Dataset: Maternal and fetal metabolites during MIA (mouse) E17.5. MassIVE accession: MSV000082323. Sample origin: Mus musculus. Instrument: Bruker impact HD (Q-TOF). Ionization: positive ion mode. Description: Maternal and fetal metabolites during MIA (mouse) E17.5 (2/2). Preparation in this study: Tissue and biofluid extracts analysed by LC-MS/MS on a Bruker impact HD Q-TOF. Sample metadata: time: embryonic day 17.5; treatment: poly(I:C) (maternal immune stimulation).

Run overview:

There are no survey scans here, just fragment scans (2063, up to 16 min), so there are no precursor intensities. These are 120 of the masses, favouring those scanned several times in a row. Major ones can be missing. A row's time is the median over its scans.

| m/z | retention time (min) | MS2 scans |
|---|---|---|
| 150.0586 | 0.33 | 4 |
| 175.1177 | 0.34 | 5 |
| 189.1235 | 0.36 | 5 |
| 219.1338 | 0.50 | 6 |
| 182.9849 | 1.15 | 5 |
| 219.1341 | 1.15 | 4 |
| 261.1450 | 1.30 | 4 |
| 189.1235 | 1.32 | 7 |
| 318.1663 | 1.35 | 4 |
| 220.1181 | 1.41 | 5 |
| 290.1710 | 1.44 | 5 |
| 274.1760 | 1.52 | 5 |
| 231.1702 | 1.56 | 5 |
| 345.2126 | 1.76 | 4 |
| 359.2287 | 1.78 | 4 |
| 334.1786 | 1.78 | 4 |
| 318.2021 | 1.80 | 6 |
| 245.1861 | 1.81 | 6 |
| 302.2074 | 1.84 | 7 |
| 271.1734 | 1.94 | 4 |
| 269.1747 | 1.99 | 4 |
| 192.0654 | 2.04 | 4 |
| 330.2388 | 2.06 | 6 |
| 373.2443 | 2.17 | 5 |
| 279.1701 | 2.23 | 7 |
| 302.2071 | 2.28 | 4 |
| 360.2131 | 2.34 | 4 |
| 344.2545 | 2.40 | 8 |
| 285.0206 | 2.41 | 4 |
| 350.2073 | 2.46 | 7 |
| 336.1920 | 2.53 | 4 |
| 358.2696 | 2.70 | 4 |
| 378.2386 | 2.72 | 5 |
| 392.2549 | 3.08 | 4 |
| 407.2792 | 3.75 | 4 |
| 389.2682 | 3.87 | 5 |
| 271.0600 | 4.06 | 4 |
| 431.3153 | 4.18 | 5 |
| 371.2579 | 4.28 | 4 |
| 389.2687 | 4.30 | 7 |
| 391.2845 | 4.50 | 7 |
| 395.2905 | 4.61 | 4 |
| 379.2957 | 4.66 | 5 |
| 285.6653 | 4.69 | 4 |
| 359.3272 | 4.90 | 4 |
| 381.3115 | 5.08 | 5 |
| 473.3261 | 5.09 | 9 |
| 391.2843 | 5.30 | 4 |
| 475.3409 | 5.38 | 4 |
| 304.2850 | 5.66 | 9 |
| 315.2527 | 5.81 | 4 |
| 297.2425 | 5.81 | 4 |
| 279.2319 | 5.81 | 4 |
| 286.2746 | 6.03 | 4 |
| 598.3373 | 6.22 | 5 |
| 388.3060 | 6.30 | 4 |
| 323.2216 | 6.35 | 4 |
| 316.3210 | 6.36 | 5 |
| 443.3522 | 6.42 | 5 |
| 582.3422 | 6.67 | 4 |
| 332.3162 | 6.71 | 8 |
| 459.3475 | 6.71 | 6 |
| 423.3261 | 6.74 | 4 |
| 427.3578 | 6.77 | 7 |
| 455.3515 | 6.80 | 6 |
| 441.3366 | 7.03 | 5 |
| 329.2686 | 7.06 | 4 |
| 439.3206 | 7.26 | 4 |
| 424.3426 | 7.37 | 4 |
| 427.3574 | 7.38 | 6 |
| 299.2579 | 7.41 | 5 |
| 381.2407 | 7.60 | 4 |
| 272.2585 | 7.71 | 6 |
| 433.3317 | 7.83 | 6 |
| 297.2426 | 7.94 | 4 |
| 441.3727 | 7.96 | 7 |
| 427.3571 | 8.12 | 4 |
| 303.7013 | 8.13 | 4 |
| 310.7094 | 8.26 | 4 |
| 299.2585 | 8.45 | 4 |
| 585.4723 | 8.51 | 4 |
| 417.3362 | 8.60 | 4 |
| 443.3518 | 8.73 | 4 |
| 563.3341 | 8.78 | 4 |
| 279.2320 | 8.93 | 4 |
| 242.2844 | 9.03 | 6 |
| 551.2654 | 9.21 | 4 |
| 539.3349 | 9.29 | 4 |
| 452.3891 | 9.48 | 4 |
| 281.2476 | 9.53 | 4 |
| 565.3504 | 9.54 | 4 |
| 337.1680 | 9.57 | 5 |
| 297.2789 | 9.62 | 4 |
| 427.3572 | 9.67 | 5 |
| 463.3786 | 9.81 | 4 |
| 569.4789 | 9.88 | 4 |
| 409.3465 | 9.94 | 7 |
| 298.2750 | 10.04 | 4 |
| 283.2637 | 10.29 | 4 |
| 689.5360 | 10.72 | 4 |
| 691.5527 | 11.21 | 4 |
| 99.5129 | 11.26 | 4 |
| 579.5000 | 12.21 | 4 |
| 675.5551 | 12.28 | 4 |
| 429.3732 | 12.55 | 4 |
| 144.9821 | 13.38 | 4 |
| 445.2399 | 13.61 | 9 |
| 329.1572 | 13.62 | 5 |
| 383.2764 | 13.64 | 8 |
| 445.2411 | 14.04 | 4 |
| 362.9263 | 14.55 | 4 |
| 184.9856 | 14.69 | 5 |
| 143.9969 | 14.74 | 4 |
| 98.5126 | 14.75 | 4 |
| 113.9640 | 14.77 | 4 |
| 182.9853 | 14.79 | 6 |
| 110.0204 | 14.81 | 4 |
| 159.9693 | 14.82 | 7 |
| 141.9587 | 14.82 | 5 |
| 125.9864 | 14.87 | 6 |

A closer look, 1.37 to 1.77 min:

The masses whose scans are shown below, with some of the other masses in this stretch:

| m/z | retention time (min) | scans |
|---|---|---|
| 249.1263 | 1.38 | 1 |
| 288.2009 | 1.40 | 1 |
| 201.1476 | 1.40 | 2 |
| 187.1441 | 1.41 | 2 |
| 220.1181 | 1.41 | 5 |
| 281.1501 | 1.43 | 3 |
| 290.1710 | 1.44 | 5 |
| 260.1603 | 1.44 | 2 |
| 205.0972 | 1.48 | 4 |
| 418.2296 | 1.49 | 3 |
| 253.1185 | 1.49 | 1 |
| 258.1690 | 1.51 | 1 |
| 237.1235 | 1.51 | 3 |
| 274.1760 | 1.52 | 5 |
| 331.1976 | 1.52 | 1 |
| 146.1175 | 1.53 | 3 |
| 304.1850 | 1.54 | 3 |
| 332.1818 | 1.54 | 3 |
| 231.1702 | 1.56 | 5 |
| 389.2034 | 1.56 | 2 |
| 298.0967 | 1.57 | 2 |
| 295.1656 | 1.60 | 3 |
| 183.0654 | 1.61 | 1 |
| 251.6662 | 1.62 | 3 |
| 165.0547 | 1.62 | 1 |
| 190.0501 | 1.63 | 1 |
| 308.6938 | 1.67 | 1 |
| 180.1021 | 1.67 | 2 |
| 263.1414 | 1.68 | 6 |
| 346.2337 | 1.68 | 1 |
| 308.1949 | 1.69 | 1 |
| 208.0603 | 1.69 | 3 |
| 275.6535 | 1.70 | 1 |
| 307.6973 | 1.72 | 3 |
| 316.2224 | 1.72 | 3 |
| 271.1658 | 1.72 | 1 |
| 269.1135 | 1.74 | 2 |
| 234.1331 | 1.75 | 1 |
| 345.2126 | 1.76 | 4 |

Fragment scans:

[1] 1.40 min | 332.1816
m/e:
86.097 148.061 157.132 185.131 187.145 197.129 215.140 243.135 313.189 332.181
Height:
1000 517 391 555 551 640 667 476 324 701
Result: C14H26N3O6+; most likely C14H25N3O6 as [M+H]+. No structure assigned. This scan alone may not settle the call.
Annotated peaks: 332.181 = C14H26N3O6+ (precursor); 243.135 = C11H19N2O4+ loss of C3H7NO2; 215.140 = C10H19N2O3+; 197.129 = C10H17N2O2+; 187.145 = C9H19N2O2+; 157.132 = C8H17N2O+; 148.061 = C5H10NO4+; 86.097 = C5H12N+
Possible structures for C14H25N3O6 [M+H]+ (probability): 0.07 Glu-Ala-Leu, CC(C)CC(NC(=O)C(C)NC(=O)C(N)CCC(=O)O)C(=O)O; 0.04 Glu-Ala-Ile, CCC(C)C(NC(=O)C(C)NC(=O)C(N)CCC(=O)O)C(=O)O; 0.89 something else

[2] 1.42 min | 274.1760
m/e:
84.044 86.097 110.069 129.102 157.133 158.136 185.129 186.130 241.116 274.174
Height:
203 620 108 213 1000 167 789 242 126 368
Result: C12H24N3O4+; most likely C12H23N3O4 as [M+H]+. No structure assigned.
Annotated peaks: 274.174 = C12H24N3O4+ (precursor); 185.129 = C9H17N2O2+ loss of C3H7NO2; 157.133 = C8H17N2O+; 129.102 = C6H13N2O+; 86.097 = C5H12N+; 84.044 = C4H6NO+
Possible structures for C12H23N3O4 [M+H]+ (probability): 0.20 Ala-Leu-Ala, CC(C)CC(NC(=O)C(C)N)C(=O)NC(C)C(=O)O; 0.19 Leu-Ala-Ala, CC(C)CC(N)C(=O)NC(C)C(=O)NC(C)C(=O)O; 0.11 Ile-Ala-Ala, CCC(C)C(N)C(=O)NC(C)C(=O)NC(C)C(=O)O; 0.04 Ala-Ile-Ala, CCC(C)C(NC(=O)C(C)N)C(=O)NC(C)C(=O)O; 0.46 something else

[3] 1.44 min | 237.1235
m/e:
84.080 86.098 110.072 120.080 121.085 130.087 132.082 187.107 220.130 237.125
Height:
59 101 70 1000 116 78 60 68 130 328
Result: The ion is C12H17N2O3+. Class: Carboxylic acids and derivatives.
Annotated peaks: 237.125 = C12H17N2O3+ (precursor); 187.107 = C8H15N2O3+ loss of C4H2; 132.082 = C9H10N+; 130.087 = C6H12NO2+; 120.080 = C8H10N+; 86.098 = C5H12N+; 84.080 = C5H10N+

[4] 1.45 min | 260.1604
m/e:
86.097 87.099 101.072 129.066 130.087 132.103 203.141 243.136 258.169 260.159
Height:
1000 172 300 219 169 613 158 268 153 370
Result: C11H22N3O4+; most likely C11H21N3O4 as [M+H]+. No structure assigned. Class: Carboxylic acids and derivatives.
Annotated peaks: 260.159 = C11H22N3O4+ (precursor); 243.136 = C11H19N2O4+ loss of NH3; 203.141 = C9H19N2O3+ loss of C2H3NO; 132.103 = C6H14NO2+; 130.087 = C6H12NO2+; 129.066 = C5H9N2O2+; 101.072 = C4H9N2O+; 86.097 = C5H12N+

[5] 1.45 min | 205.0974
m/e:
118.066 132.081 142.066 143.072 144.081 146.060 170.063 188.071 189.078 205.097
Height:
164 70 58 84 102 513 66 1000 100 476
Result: Level 2: Tryptophan | C11H12N2O2 | [M+H]+ | NC(Cc1c[nH]c2ccccc12)C(=O)O Ambiguous: O=C(O)CNCc1c[nH]c2ccccc12 fits too. Compound class: Indoles and derivatives.
Annotated peaks: 205.097 = C11H13N2O2+ (precursor); 188.071 = C11H10NO2+ loss of NH3; 146.060 = C9H8NO+ loss of C2H5NO; 144.081 = C10H10N+ loss of CH3NO2; 142.066 = C10H8N+ loss of CH5NO2; 132.081 = C9H10N+ loss of C2H3NO2; 118.066 = C8H8N+ loss of C3H5NO2

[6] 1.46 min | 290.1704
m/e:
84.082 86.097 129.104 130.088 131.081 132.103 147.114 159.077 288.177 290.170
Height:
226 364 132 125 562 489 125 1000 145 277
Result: C12H24N3O5+; most likely C12H23N3O5 as [M+H]+. No structure assigned.
Annotated peaks: 290.170 = C12H24N3O5+ (precursor); 159.077 = C6H11N2O3+; 147.114 = C6H15N2O2+; 132.103 = C6H14NO2+; 131.081 = C5H11N2O2+; 130.088 = C6H12NO2+; 86.097 = C5H12N+; 84.082 = C5H10N+
Possible structures for C12H23N3O5 [M+H]+ (probability): 0.10 Ile-Ser-Ala, CCC(C)C(N)C(=O)NC(CO)C(=O)NC(C)C(=O)O; 0.07 Ala-Ser-Ile, CCC(C)C(NC(=O)C(CO)NC(=O)C(C)N)C(=O)O; 0.06 Ser-Ala-Ile, CCC(C)C(NC(=O)C(C)NC(=O)C(N)CO)C(=O)O; 0.06 Ser-Ala-Leu, CC(C)CC(NC(=O)C(C)NC(=O)C(N)CO)C(=O)O; 0.71 something else

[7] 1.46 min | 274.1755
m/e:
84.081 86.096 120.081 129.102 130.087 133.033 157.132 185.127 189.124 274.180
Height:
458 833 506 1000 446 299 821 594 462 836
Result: Low-mass fragments fit 86.096 C5H12N+, 84.081 C5H10N+. Tentative formulas, best first: C12H24N3O4+ 0.21.

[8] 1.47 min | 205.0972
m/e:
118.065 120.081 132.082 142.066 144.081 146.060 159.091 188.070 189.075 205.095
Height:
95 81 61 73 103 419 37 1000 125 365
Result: Level 2: Tryptophan | C11H12N2O2 | [M+H]+ | NC(Cc1c[nH]c2ccccc12)C(=O)O The isomer O=C(O)CNCc1c[nH]c2ccccc12 fits about as well. Belongs to Organoheterocyclic compounds / Indoles and derivatives.
Annotated peaks: 205.095 = C11H13N2O2+ (precursor); 188.070 = C11H10NO2+ loss of NH3; 159.091 = C10H11N2+ loss of CH2O2; 146.060 = C9H8NO+ loss of C2H5NO; 144.081 = C10H10N+ loss of CH3NO2; 142.066 = C10H8N+ loss of CH5NO2; 132.082 = C9H10N+ loss of C2H3NO2; 118.065 = C8H8N+ loss of C3H5NO2

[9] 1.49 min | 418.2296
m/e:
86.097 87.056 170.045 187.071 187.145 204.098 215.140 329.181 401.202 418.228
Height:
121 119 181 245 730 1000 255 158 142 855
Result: C17H32N5O7+; most likely C17H31N5O7 as [M+H]+. No structure assigned. Class: Polypeptides.
Annotated peaks: 418.228 = C17H32N5O7+ (precursor); 401.202 = C17H29N4O7+ loss of NH3; 329.181 = C14H25N4O5+ loss of C3H7NO2; 215.140 = C10H19N2O3+; 204.098 = C7H14N3O4+; 187.145 = C9H19N2O2+; 187.071 = C7H11N2O4+; 87.056 = C3H7N2O+; 86.097 = C5H12N+
Possible structures for C17H31N5O7 [M+H]+ (probability): 0.10 CC(C)CC(NC(=O)C(N)C(C)O)C(=O)NC(CC(N)=O)C(=O)NC(C)C(=O)O (in silico); 0.04 CCC(C)C(NC(=O)C(N)C(C)O)C(=O)NC(CC(N)=O)C(=O)NC(C)C(=O)O (in silico); 0.86 something else

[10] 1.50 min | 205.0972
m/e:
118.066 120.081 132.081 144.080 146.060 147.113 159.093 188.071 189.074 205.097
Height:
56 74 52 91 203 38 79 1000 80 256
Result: C11H12N2O2, seen as [M+H]+. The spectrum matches Tryptophan, NC(Cc1c[nH]c2ccccc12)C(=O)O (MSI level 2). The spectrum does not separate it from O=C(O)CNCc1c[nH]c2ccccc12. Class: Indoles and derivatives.
Annotated peaks: 205.097 = C11H13N2O2+ (precursor); 188.071 = C11H10NO2+ loss of NH3; 159.093 = C10H11N2+ loss of CH2O2; 146.060 = C9H8NO+ loss of C2H5NO; 144.080 = C10H10N+ loss of CH3NO2; 132.081 = C9H10N+ loss of C2H3NO2; 118.066 = C8H8N+ loss of C3H5NO2

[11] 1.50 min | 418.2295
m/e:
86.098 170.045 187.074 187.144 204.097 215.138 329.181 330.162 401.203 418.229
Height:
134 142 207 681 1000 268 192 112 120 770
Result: C17H32N5O7+; most likely C17H31N5O7 as [M+H]+. No structure assigned. Class: Polypeptides.
Annotated peaks: 418.229 = C17H32N5O7+ (precursor); 401.203 = C17H29N4O7+ loss of NH3; 329.181 = C14H25N4O5+ loss of C3H7NO2; 204.097 = C7H14N3O4+; 187.144 = C9H19N2O2+; 86.098 = C5H12N+
Possible structures for C17H31N5O7 [M+H]+ (probability): 0.10 CC(C)CC(NC(=O)C(N)C(C)O)C(=O)NC(CC(N)=O)C(=O)NC(C)C(=O)O (in silico); 0.04 CCC(C)C(NC(=O)C(N)C(C)O)C(=O)NC(CC(N)=O)C(=O)NC(C)C(=O)O (in silico); 0.86 something else

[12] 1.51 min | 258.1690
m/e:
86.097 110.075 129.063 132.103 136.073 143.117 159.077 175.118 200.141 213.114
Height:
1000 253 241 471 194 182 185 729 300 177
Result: Low-mass fragments fit 132.103 C6H14NO2+, 86.097 C5H12N+.

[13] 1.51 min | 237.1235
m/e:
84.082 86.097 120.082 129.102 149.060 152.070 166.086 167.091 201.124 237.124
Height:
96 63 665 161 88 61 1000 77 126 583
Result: C12H17N2O3+; most likely C12H16N2O3 as [M+H]+. No structure assigned. Class: Carboxylic acids and derivatives.
Annotated peaks: 237.124 = C12H17N2O3+ (precursor); 166.086 = C9H12NO2+ loss of C3H5NO; 152.070 = C8H10NO2+ loss of C4H7NO; 149.060 = C9H9O2+ loss of C3H8N2O; 129.102 = C6H13N2O+; 120.082 = C8H10N+; 86.097 = C5H12N+; 84.082 = C5H10N+
Possible structures for C12H16N2O3 [M+H]+ (probability): 0.26 Ala-phe, CC(N)C(=O)NC(Cc1ccccc1)C(=O)O; 0.05 beta-Ala-Phe, NCCC(=O)NC(Cc1ccccc1)C(=O)O; 0.03 2-[[2-(methylamino)acetyl]amino]-3-phenylpropanoic acid, CNCC(=O)NC(Cc1ccccc1)C(=O)O (in silico); 0.66 something else

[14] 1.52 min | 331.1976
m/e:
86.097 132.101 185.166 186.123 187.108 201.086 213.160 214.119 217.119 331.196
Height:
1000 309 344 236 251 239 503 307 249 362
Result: C14H27N4O5+; most likely C14H26N4O5 as [M+H]+. No structure assigned.
Annotated peaks: 331.196 = C14H27N4O5+ (precursor); 217.119 = C9H17N2O4+; 214.119 = C9H16N3O3+; 213.160 = C11H21N2O2+; 201.086 = C8H13N2O4+; 187.108 = C8H15N2O3+; 186.123 = C8H16N3O2+; 185.166 = C10H21N2O+; 132.101 = C6H14NO2+; 86.097 = C5H12N+

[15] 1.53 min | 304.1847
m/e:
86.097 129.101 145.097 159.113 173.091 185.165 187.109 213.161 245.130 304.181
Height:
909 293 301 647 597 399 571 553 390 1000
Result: Low-mass fragments fit 86.097 C5H12N+.

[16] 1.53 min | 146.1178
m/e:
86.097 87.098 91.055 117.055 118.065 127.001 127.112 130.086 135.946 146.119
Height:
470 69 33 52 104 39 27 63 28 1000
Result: The ion is C7H16NO2+. Class: Carboxylic acids and derivatives.
Annotated peaks: 146.119 = C7H16NO2+ (precursor); 130.086 = C6H12NO2+ loss of CH4; 86.097 = C5H12N+ loss of C2H4O2

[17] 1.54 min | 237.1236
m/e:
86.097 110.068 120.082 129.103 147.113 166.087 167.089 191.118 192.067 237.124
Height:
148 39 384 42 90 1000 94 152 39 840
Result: The ion is C12H17N2O3+. Class: Carboxylic acids and derivatives.
Annotated peaks: 237.124 = C12H17N2O3+ (precursor); 191.118 = C11H15N2O+ loss of CH2O2; 166.087 = C9H12NO2+ loss of C3H5NO; 129.103 = C6H13N2O+; 120.082 = C8H10N+; 86.097 = C5H12N+

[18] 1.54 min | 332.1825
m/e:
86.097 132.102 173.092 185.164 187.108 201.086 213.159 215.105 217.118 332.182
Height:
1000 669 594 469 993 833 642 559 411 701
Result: C14H26N3O6+; most likely C14H25N3O6 as [M+H]+. No structure assigned.
Annotated peaks: 332.182 = C14H26N3O6+ (precursor); 217.118 = C9H17N2O4+; 213.159 = C11H21N2O2+; 201.086 = C8H13N2O4+; 187.108 = C8H15N2O3+; 185.164 = C10H21N2O+; 173.092 = C7H13N2O3+; 132.102 = C6H14NO2+; 86.097 = C5H12N+

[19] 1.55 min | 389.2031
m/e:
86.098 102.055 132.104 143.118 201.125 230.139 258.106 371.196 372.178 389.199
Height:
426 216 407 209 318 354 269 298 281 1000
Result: Mass differences fit NH3 to 372.178. Low-mass fragments fit 102.055 C4H8NO2+.

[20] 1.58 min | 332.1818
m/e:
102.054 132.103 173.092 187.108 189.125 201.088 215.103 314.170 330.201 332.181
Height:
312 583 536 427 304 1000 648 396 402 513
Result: C14H26N3O6+; most likely C14H25N3O6 as [M+H]+. No structure assigned.
Annotated peaks: 332.181 = C14H26N3O6+ (precursor); 314.170 = C14H24N3O5+ loss of H2O; 215.103 = C9H15N2O4+; 201.088 = C8H13N2O4+; 189.125 = C8H17N2O3+; 187.108 = C8H15N2O3+; 173.092 = C7H13N2O3+; 132.103 = C6H14NO2+; 102.054 = C4H8NO2+

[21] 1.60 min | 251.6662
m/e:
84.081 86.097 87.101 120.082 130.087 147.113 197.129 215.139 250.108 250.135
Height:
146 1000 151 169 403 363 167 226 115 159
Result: No confident match or formula.

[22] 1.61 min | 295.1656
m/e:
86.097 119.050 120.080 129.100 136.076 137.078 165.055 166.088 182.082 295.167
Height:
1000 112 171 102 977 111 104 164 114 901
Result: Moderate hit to H-Tyr-Leu-OH, CC(C)CC(NC(=O)C(N)Cc1ccc(O)cc1)C(=O)O; C15H22N2O4 as [M+H]+. The formula is firmer than the structure. Class: Organic acids and derivatives > Carboxylic acids and derivatives.
Annotated peaks: 295.167 = C15H23N2O4+ (precursor); 166.088 = C9H12NO2+; 136.076 = C8H10NO+; 120.080 = C8H10N+; 119.050 = C8H7O+; 86.097 = C5H12N+

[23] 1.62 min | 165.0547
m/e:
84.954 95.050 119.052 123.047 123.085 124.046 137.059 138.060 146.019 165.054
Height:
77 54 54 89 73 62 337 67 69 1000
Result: Ion formula probably C9H9O3+.

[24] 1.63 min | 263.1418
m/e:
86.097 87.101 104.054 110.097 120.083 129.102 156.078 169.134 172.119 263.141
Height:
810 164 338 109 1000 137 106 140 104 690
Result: C11H23N2O3S+; most likely C11H22N2O3S as [M+H]+. No structure assigned. Class: Carboxylic acids and derivatives.
Annotated peaks: 263.141 = C11H23N2O3S+ (precursor); 169.134 = C9H17N2O+ loss of C2H6O2S; 129.102 = C6H13N2O+; 120.083 = C5H14NS+; 110.097 = C7H12N+; 104.054 = C4H10NS+; 86.097 = C5H12N+

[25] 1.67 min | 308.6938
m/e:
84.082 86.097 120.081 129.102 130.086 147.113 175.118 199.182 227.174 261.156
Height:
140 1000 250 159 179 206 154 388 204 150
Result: Low-mass fragments fit 86.097 C5H12N+, 84.082 C5H10N+.

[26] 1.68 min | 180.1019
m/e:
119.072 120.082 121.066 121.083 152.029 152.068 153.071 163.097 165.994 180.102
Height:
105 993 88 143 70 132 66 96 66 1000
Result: C10H14NO2+; most likely C10H13NO2 as [M+H]+. No structure assigned.
Annotated peaks: 180.102 = C10H14NO2+ (precursor); 120.082 = C8H10N+ loss of C2H4O2
Possible structures for C10H13NO2 [M+H]+ (probability): 0.34 Methyl l-phenylalaninate, COC(=O)C(N)Cc1ccccc1; 0.66 something else

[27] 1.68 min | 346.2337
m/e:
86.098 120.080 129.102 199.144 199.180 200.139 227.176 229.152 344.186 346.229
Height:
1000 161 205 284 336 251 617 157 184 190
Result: Ion formula probably C16H32N3O5+. This scan alone may not settle the call.
Annotated peaks: 227.176 = C12H23N2O2+; 200.139 = C9H18N3O2+; 199.180 = C11H23N2O+; 199.144 = C10H19N2O2+; 129.102 = C6H13N2O+; 120.080 = C8H10N+; 86.098 = C5H12N+
Possible structures for C16H31N3O5 [M+H]+ (probability): 0.07 Ile-Ile-Thr, CCC(C)C(N)C(=O)NC(C(=O)NC(C(=O)O)C(C)O)C(C)CC; 0.06 Leu-Ile-Thr, CCC(C)C(NC(=O)C(N)CC(C)C)C(=O)NC(C(=O)O)C(C)O; 0.04 Leu-Leu-Thr, CC(C)CC(N)C(=O)NC(CC(C)C)C(=O)NC(C(=O)O)C(C)O; 0.03 Ile-Thr-Ile, CCC(C)C(N)C(=O)NC(C(=O)NC(C(=O)O)C(C)CC)C(C)O; 0.80 something else

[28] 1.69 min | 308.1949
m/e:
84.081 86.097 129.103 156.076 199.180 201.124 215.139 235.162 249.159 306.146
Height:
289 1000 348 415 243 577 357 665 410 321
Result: Low-mass fragments fit 86.097 C5H12N+, 84.081 C5H10N+.

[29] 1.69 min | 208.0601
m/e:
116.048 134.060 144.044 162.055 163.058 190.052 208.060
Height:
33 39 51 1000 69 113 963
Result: C10H10NO4+; most likely C10H9NO4 as [M+H]+. No structure assigned.
Annotated peaks: 208.060 = C10H10NO4+ (precursor); 190.052 = C10H8NO3+ loss of H2O; 162.055 = C9H8NO2+ loss of CH2O2; 144.044 = C9H6NO+ loss of CH2O2 + H2O
Possible structures for C10H9NO4 [M+H]+ (probability): 0.08 2-(6-hydroxy-2-oxo-1,3-dihydroindol-3-yl)acetic acid, O=C(O)CC1C(=O)Nc2cc(O)ccc21; 0.07 2-(7-hydroxy-2-oxo-1,3-dihydroindol-3-yl)acetic acid, O=C(O)CC1C(=O)Nc2c(O)cccc21; 0.05 2-(5-hydroxy-2-oxo-1,3-dihydroindol-3-yl)acetic acid, O=C(O)CC1C(=O)Nc2ccc(O)cc21 (in silico); 0.80 something else

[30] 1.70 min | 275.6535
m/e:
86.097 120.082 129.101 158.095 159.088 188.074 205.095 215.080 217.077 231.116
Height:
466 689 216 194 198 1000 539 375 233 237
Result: Not annotated.

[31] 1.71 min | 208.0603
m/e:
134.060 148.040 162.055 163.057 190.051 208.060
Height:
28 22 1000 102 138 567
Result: C10H10NO4+; most likely C10H9NO4 as [M+H]+. No structure assigned.
Annotated peaks: 208.060 = C10H10NO4+ (precursor); 190.051 = C10H8NO3+ loss of H2O; 162.055 = C9H8NO2+ loss of CH2O2
Possible structures for C10H9NO4 [M+H]+ (probability): 0.08 2-(6-hydroxy-2-oxo-1,3-dihydroindol-3-yl)acetic acid, O=C(O)CC1C(=O)Nc2cc(O)ccc21; 0.07 2-(7-hydroxy-2-oxo-1,3-dihydroindol-3-yl)acetic acid, O=C(O)CC1C(=O)Nc2c(O)cccc21; 0.05 2-(5-hydroxy-2-oxo-1,3-dihydroindol-3-yl)acetic acid, O=C(O)CC1C(=O)Nc2ccc(O)cc21 (in silico); 0.80 something else

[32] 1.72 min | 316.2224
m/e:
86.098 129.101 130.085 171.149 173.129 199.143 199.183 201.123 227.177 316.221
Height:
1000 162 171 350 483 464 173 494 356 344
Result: C15H30N3O4+; most likely C15H29N3O4 as [M+H]+. No structure assigned.
Annotated peaks: 316.221 = C15H30N3O4+ (precursor); 227.177 = C12H23N2O2+ loss of C3H7NO2; 201.123 = C9H17N2O3+; 199.143 = C10H19N2O2+; 173.129 = C8H17N2O2+; 171.149 = C9H19N2O+; 129.101 = C6H13N2O+; 86.098 = C5H12N+

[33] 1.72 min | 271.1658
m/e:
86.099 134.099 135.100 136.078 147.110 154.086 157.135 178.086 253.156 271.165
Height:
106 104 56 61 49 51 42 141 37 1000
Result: Mass differences fit H2O to 253.156. Low-mass fragments fit 157.135 C8H17N2O+.

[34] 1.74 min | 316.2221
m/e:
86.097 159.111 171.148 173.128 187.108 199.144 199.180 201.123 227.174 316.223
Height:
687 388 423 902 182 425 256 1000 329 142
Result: C15H30N3O4+; most likely C15H29N3O4 as [M+H]+. No structure assigned.
Annotated peaks: 316.223 = C15H30N3O4+ (precursor); 227.174 = C12H23N2O2+ loss of C3H7NO2; 201.123 = C9H17N2O3+; 199.180 = C11H23N2O+; 199.144 = C10H19N2O2+; 187.108 = C8H15N2O3+; 173.128 = C8H17N2O2+; 171.148 = C9H19N2O+; 86.097 = C5H12N+

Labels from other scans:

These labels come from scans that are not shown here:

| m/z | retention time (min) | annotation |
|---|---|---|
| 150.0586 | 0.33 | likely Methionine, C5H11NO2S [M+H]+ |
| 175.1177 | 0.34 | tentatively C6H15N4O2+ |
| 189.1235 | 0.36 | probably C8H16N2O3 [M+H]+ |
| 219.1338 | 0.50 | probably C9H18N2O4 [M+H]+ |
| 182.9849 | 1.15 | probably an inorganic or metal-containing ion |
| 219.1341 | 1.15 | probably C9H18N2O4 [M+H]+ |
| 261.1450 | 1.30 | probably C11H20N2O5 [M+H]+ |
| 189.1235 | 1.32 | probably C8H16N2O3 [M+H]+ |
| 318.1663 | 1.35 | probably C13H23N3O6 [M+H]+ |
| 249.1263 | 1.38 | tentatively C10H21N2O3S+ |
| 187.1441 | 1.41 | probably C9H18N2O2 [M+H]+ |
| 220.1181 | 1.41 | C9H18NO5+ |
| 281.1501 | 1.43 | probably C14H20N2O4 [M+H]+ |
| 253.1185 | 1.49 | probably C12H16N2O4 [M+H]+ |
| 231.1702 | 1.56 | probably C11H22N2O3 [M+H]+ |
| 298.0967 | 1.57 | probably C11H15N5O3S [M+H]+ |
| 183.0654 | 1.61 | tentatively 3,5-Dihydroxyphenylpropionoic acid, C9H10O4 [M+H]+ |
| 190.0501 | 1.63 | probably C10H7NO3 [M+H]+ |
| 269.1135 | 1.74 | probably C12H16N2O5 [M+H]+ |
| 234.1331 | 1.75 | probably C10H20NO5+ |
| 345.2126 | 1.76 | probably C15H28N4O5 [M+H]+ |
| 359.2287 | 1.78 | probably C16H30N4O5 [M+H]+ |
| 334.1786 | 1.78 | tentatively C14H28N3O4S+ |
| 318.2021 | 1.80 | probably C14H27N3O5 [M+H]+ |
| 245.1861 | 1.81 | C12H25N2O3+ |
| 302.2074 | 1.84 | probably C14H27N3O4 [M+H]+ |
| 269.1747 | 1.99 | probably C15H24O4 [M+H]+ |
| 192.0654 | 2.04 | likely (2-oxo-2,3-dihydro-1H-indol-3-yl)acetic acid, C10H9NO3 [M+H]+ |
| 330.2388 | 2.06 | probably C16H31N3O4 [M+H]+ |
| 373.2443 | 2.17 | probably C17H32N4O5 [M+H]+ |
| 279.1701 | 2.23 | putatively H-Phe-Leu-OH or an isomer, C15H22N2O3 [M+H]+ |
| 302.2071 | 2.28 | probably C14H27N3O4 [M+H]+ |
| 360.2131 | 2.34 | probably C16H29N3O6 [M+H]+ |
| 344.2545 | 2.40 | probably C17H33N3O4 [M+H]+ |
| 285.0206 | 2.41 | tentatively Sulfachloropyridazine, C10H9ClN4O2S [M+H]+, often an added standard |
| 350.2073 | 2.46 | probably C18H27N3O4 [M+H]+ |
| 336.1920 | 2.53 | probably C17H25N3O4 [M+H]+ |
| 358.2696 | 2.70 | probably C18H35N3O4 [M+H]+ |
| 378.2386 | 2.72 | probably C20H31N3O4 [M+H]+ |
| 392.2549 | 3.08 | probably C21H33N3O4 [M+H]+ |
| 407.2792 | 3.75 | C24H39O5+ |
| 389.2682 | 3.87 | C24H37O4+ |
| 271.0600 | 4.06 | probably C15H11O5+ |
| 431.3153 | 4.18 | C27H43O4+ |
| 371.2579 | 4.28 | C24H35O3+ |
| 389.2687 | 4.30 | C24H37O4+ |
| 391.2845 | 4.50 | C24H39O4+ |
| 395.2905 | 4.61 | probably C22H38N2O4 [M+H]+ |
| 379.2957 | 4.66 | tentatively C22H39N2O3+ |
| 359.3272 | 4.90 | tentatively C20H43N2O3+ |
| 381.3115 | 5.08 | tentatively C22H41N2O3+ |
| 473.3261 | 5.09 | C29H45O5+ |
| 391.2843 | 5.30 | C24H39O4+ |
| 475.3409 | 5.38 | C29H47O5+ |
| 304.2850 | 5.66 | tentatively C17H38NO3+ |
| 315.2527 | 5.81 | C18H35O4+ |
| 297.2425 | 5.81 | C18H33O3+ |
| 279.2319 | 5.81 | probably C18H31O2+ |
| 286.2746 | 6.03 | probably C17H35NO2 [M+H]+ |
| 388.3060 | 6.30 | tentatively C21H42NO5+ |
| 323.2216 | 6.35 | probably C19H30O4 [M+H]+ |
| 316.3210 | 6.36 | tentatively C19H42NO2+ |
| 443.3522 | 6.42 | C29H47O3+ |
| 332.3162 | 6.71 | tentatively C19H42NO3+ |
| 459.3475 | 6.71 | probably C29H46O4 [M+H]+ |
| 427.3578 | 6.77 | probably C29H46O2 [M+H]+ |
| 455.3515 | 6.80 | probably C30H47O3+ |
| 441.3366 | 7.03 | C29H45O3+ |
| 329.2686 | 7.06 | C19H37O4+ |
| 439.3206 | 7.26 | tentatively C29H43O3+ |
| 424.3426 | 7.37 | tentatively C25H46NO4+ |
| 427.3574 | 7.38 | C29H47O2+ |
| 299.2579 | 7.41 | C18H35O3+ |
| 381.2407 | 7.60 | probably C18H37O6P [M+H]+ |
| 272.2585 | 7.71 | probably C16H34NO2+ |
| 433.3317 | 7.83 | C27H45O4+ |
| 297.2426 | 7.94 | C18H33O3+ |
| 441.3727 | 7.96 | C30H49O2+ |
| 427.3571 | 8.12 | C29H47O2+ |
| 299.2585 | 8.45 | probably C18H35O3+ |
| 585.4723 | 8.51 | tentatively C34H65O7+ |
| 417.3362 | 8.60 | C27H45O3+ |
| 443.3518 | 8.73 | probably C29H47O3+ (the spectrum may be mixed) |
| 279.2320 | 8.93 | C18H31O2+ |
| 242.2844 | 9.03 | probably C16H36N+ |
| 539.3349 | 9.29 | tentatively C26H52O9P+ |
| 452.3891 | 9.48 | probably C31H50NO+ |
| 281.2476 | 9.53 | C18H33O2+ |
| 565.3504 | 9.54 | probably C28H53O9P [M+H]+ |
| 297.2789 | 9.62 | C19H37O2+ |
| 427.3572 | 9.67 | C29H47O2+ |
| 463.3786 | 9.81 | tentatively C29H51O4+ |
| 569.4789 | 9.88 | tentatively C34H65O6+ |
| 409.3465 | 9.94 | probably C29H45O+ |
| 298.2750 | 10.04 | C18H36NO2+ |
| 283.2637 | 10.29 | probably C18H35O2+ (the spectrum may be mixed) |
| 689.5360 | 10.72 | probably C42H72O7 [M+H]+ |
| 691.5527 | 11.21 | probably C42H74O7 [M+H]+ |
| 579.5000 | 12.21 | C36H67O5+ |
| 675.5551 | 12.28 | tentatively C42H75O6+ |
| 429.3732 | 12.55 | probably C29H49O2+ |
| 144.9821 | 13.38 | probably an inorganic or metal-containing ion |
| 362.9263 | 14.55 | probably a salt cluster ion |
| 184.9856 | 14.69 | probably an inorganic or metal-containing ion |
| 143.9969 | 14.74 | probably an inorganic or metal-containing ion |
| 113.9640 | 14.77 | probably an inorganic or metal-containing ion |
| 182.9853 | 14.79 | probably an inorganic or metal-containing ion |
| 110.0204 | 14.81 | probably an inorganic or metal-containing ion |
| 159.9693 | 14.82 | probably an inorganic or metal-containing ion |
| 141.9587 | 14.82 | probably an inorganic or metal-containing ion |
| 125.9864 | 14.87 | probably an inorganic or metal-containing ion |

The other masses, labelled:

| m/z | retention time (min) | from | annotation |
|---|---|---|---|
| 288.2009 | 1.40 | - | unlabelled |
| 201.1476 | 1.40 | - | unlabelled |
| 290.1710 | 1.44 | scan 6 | probably C12H23N3O5 [M+H]+ |
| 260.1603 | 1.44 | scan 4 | probably C11H21N3O4 [M+H]+ |
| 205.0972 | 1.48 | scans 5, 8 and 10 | putatively Tryptophan or an isomer, C11H12N2O2 [M+H]+ |
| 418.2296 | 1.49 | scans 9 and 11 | probably C17H31N5O7 [M+H]+ |
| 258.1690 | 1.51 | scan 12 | unlabelled |
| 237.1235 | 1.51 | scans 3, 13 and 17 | probably C12H16N2O3 [M+H]+ |
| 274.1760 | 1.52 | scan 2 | probably C12H23N3O4 [M+H]+ |
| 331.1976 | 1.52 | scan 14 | probably C14H26N4O5 [M+H]+ |
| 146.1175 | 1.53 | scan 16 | C7H16NO2+ |
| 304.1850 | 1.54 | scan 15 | unlabelled |
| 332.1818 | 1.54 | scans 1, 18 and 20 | probably C14H25N3O6 [M+H]+ |
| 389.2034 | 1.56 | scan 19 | unlabelled |
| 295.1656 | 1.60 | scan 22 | tentatively H-Tyr-Leu-OH or an isomer, C15H22N2O4 [M+H]+ |
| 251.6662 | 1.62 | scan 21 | unlabelled |
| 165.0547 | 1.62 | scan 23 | tentatively C9H9O3+ |
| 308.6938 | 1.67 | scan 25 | unlabelled |
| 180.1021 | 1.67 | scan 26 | probably C10H13NO2 [M+H]+ |
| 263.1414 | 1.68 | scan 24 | probably C11H22N2O3S [M+H]+ |
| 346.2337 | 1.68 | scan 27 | tentatively C16H32N3O5+ |
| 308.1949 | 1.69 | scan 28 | unlabelled |
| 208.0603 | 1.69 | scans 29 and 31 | probably C10H9NO4 [M+H]+ |
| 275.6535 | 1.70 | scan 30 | unlabelled |
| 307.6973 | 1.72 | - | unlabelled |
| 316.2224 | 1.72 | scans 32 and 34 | probably C15H29N3O4 [M+H]+ |
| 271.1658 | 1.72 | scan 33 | unlabelled |
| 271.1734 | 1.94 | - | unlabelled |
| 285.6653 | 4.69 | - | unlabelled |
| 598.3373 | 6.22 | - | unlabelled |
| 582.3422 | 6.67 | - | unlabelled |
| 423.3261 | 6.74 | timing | probably [M+H-2H2O]+ of the molecule that gives 459.3475 (C29H46O4) |
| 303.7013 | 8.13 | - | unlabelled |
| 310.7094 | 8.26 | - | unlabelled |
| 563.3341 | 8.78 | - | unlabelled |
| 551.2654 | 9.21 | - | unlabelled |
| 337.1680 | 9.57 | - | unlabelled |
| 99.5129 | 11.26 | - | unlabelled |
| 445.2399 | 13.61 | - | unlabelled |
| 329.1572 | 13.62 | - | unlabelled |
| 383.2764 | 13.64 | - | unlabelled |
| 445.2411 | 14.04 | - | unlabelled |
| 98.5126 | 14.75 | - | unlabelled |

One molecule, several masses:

- At 6.71 min, 2 masses probably come from one molecule, C29H46O4: 459.3475 [M+H]+ and 423.3261 [M+H-2H2O]+.